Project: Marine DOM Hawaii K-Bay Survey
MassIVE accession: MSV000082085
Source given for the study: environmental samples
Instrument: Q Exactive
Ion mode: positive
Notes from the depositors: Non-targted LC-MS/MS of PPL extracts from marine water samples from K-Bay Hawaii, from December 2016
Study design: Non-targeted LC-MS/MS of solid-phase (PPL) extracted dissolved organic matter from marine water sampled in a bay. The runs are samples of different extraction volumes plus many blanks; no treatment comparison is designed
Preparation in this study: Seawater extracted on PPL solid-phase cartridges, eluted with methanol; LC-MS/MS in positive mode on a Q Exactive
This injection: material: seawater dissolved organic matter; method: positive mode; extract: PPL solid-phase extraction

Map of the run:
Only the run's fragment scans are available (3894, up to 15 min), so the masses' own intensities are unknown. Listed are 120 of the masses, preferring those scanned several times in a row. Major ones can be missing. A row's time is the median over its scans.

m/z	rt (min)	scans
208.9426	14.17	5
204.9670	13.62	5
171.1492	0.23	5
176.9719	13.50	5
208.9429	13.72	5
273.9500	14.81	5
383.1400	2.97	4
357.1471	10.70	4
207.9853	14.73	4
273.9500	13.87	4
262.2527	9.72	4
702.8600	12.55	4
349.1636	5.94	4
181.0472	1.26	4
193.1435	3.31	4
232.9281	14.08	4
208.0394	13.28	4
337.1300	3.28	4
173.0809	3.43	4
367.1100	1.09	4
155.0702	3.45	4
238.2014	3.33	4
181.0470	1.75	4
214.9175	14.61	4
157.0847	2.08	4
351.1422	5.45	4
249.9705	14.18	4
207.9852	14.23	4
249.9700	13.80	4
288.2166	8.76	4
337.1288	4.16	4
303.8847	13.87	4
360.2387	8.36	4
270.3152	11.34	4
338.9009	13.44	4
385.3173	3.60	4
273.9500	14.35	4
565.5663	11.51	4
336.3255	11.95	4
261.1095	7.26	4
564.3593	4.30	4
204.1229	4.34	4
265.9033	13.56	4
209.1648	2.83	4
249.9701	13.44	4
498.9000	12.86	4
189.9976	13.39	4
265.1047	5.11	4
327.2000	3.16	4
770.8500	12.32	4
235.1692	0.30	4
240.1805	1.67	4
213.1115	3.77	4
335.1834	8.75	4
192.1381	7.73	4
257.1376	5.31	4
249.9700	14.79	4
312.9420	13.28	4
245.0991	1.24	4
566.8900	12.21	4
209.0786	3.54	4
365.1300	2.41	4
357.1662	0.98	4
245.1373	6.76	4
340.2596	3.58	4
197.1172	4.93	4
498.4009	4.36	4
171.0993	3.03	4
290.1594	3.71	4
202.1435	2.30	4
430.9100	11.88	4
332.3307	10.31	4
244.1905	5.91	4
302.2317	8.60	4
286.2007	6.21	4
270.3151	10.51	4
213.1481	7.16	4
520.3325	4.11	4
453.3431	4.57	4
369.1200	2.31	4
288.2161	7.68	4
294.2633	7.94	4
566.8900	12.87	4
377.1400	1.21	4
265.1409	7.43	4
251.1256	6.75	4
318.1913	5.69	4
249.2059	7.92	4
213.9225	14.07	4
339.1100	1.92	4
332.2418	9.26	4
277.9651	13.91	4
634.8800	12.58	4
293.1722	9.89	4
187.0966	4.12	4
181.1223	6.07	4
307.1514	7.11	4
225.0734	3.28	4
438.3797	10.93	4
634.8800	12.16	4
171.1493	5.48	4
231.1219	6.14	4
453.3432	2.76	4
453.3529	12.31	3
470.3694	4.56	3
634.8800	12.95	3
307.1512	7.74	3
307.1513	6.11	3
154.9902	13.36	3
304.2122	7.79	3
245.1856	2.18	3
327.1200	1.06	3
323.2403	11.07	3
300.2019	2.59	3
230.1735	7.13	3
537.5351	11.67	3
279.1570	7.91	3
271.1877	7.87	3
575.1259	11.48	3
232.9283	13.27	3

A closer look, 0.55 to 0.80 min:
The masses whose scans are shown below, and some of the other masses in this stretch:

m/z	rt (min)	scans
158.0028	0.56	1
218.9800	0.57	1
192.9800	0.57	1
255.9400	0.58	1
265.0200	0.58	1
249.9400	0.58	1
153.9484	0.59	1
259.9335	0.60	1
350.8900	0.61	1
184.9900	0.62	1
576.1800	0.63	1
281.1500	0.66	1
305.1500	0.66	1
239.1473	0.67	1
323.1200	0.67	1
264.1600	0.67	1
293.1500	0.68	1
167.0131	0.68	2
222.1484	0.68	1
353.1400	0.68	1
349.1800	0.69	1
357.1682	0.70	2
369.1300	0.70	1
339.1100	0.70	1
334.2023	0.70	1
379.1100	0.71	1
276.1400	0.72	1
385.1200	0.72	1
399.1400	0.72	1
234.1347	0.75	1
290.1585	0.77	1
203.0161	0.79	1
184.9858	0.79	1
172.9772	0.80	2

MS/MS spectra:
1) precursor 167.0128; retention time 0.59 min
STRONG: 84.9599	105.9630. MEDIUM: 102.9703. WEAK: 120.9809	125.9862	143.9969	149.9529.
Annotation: Likely inorganic or metal-containing ion. Confidence 0.80.

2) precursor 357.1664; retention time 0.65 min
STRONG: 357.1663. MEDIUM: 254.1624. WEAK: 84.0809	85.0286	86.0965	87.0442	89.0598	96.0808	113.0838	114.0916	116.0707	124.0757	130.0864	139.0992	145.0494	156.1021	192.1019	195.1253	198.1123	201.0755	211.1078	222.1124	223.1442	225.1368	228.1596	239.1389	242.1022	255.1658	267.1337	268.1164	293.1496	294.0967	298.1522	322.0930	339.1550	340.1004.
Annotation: Low-mass fragments fit 156.1021 C8H14NO2+, 114.0916 C6H12NO+, 96.0808 C6H10N+, 86.0965 C5H12N+. Formula candidates: C16H25N2O7+, score 0.35. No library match.

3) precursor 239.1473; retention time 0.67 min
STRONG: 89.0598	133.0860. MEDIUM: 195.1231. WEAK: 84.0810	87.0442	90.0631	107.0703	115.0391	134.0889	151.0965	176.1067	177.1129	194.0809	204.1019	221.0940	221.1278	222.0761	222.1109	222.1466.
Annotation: [M+H]+ of C10H22O6; probably pentaethylene glycol, OCCOCCOCCOCCOCCO or a near isomer. Confidence 0.78.
Fragment ions:
  89.0598: C4H9O2+
  133.0860: C6H13O3+
  151.0965: C6H15O4+ (loss of C4H8O2)
  177.1129: C8H17O4+ (loss of C2H6O2)
  195.1231: C8H19O5+ (loss of C2H4O)
Chance of each structure for C10H22O6 [M+H]+:
  0.43 pentaethylene glycol, OCCOCCOCCOCCOCCO
  0.57 not listed

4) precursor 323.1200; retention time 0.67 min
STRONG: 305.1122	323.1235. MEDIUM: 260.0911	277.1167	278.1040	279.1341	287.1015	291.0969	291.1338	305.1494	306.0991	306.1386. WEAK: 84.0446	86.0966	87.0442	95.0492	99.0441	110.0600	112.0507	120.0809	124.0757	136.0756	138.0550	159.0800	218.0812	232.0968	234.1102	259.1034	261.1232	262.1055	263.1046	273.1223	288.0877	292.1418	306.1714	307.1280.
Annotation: Losses from the precursor: CH2O2 + H2O to 259.1034. Low-mass fragments fit 120.0809 C8H10N+, 87.0442 C4H7O2+, 86.0966 C5H12N+, 84.0446 C4H6NO+. No confident formula. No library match.

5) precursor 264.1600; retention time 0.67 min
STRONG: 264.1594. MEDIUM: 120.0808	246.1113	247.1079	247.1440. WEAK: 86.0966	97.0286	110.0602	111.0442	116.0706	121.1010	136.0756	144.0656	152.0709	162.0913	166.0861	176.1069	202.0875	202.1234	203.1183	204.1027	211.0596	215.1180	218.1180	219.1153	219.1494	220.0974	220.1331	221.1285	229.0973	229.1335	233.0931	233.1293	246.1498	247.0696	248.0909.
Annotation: Ion formula C15H22NO3+; adduct and structure open. A better scan would help confirm this.

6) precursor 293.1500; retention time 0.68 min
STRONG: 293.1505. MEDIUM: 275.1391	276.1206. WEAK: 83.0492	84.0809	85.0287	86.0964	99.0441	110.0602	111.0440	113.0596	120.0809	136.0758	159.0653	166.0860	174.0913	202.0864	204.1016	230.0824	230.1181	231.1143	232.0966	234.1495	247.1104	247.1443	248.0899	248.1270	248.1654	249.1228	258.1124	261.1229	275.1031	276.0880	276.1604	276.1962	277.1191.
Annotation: Ion C15H21N2O4+, likely [M+H]+ of C15H20N2O4; structure open. Confidence 0.78.
Fragment ions:
  83.0492: C5H7O+
  84.0809: C5H10N+
  85.0287: C4H5O2+
  86.0964: C5H12N+
  99.0441: C5H7O2+
  110.0602: C6H8NO+
  111.0440: C6H7O2+
  113.0596: C6H9O2+
  120.0809: C8H10N+
  136.0758: C8H10NO+
  159.0653: C7H11O4+
  166.0860: C9H12NO2+
  174.0913: C11H12NO+
  202.0864: C12H12NO2+ (loss of C3H9NO2)
  204.1016: C12H14NO2+ (loss of C3H7NO2)
  230.0824: C13H12NO3+
  230.1181: C14H16NO2+ (loss of CH5NO2)
  231.1143: C13H15N2O2+ (loss of C2H6O2)
  232.0966: C13H14NO3+ (loss of C2H7NO)
  234.1495: C14H20NO2+ (loss of CHNO2)
  247.1443: C14H19N2O2+ (loss of CH2O2)
  248.1270: C14H18NO3+ (loss of CH3NO)
  249.1228: C13H17N2O3+ (loss of C2H4O)
  258.1124: C15H16NO3+ (loss of H2O + NH3)
  261.1229: C14H17N2O3+ (loss of CH4O)
  275.1391: C15H19N2O3+ (loss of H2O)
  277.1191: C14H17N2O4+ (loss of CH4)
  293.1505: C15H21N2O4+ precursor

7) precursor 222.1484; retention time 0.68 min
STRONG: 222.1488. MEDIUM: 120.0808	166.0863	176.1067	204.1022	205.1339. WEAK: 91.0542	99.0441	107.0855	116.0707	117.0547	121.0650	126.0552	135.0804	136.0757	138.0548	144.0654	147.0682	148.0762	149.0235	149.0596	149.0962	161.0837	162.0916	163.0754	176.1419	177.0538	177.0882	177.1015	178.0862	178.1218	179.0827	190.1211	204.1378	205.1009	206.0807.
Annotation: Ion formula probably C13H20NO2+. Confidence 0.82.
Fragment ions:
  91.0542: C7H7+
  99.0441: C5H7O2+
  107.0855: C8H11+
  116.0707: C5H10NO2+
  120.0808: C8H10N+
  121.0650: C8H9O+
  126.0552: C6H8NO2+ (loss of C7H12)
  135.0804: C9H11O+ (loss of C4H9NO)
  136.0757: C8H10NO+ (loss of C5H10O)
  138.0548: C7H8NO2+ (loss of C6H12)
  147.0682: C9H9NO+•
  148.0762: C9H10NO+ (loss of C4H10O)
  149.0596: C9H9O2+ (loss of C4H11N)
  149.0962: C10H13O+ (loss of C3H7NO)
  162.0916: C10H12NO+ (loss of C3H8O)
  163.0754: C10H11O2+ (loss of C3H9N)
  166.0863: C9H12NO2+ (loss of C4H8)
  176.1067: C11H14NO+ (loss of C2H6O)
  178.0862: C10H12NO2+ (loss of C3H8)
  178.1218: C11H16NO+ (loss of C2H4O)
  204.1378: C13H18NO+ (loss of H2O)
  222.1488: C13H20NO2+ precursor

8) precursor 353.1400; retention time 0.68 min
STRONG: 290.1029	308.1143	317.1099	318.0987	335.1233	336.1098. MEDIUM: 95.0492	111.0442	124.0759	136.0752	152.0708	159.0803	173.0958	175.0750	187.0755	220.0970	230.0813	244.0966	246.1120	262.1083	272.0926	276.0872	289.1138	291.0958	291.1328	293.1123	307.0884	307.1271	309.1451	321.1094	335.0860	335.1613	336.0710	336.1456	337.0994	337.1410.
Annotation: Low-mass fragments fit 152.0708 C8H10NO2+, 124.0759 C7H10NO+. No confident formula. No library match.

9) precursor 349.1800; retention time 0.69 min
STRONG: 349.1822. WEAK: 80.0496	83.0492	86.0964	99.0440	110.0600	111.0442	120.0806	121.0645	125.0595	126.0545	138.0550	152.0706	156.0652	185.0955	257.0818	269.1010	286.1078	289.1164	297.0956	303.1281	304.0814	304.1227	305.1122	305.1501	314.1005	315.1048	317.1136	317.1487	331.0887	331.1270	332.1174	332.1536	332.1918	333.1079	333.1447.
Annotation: Losses from the precursor: NH3 to 332.1536, C2H7N to 304.1227. Low-mass fragments fit 120.0806 C8H10N+, 86.0964 C5H12N+, 80.0496 C5H6N+. No confident formula. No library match.

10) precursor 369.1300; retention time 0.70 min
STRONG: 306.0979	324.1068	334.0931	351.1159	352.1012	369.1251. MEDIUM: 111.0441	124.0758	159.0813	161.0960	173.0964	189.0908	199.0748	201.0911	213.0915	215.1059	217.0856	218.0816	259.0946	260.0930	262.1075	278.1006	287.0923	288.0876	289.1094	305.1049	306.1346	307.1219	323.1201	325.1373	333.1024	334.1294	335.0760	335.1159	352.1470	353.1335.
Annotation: Losses from the precursor: H2O + NH3 to 334.0931. No confident formula. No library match.

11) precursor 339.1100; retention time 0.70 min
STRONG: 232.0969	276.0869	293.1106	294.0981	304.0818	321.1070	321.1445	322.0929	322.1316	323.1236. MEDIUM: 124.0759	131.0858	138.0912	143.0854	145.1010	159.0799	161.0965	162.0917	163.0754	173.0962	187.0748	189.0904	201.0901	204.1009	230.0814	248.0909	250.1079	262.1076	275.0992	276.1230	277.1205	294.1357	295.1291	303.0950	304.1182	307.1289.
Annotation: Low-mass fragments fit 145.1010 C11H13+, 143.0854 C11H11+, 131.0858 C10H11+, 124.0759 C7H10NO+. No confident formula. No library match.

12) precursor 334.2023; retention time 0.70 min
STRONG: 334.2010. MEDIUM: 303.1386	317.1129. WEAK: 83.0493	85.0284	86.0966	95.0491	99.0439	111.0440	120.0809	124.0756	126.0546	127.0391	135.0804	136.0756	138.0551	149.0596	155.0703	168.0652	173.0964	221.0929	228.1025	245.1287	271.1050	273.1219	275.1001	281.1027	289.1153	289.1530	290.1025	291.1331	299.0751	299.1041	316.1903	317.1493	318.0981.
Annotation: Low-mass fragments fit 120.0809 C8H10N+, 86.0966 C5H12N+, 85.0284 C4H5O2+. No confident formula. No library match.

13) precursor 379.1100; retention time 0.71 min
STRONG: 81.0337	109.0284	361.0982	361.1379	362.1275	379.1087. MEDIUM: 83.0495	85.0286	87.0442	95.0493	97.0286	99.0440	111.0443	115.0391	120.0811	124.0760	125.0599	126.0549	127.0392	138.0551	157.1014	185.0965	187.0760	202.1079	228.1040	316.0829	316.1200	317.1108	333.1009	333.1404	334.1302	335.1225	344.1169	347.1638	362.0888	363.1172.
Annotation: Losses from the precursor: H2O to 361.0982. Low-mass fragments fit 157.1014 C12H13+, 127.0392 C6H7O3+, 125.0599 C7H9O2+, 124.0760 C7H10NO+, 120.0811 C8H10N+, 115.0391 C5H7O3+, 111.0443 C6H7O2+, 97.0286 C5H5O2+, 95.0493 C6H7O+, 87.0442 C4H7O2+, 85.0286 C4H5O2+, 83.0495 C5H7O+, 81.0337 C5H5O+. No confident formula. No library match.

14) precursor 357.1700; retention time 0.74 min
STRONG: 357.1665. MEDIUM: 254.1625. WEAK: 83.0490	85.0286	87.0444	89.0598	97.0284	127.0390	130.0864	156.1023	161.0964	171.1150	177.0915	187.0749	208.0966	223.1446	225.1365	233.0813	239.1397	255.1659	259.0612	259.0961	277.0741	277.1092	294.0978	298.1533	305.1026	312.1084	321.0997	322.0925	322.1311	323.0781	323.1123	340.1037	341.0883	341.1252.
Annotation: Low-mass fragments fit 156.1023 C8H14NO2+, 89.0598 C4H9O2+, 87.0444 C4H7O2+, 85.0286 C4H5O2+. No confident formula. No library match.

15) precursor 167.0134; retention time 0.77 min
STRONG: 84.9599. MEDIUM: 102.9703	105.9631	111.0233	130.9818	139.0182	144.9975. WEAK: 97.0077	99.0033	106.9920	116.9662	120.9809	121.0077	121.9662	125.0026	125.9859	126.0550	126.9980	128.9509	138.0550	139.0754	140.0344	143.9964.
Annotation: Likely inorganic or metal-containing ion. A better scan would help confirm this. Confidence 0.76.

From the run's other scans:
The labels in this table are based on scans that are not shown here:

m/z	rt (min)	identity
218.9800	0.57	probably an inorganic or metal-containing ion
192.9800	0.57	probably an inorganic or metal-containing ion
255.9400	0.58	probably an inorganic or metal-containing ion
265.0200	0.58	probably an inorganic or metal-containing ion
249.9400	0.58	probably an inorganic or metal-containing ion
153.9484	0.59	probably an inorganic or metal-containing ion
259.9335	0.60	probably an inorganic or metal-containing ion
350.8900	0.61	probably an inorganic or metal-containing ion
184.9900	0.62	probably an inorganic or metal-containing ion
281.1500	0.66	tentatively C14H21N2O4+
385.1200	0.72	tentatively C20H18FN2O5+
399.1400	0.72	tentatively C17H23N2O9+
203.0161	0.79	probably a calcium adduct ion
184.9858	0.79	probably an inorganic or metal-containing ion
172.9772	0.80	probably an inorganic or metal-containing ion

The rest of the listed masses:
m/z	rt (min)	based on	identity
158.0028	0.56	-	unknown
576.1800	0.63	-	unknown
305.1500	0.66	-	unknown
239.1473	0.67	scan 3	likely pentaethylene glycol or an isomer, C10H22O6 [M+H]+, usually a lab contaminant
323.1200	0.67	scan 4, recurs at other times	unknown (perhaps background, or a peak's tail)
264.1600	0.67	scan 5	probably C15H22NO3+
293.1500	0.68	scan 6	probably C15H20N2O4 [M+H]+
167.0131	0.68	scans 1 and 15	probably an inorganic or metal-containing ion
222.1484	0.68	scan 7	tentatively C13H20NO2+
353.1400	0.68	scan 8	unknown
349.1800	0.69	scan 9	unknown
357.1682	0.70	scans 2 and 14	unknown
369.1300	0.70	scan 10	unknown
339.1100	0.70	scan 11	unknown
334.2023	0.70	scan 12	unknown
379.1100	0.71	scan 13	unknown
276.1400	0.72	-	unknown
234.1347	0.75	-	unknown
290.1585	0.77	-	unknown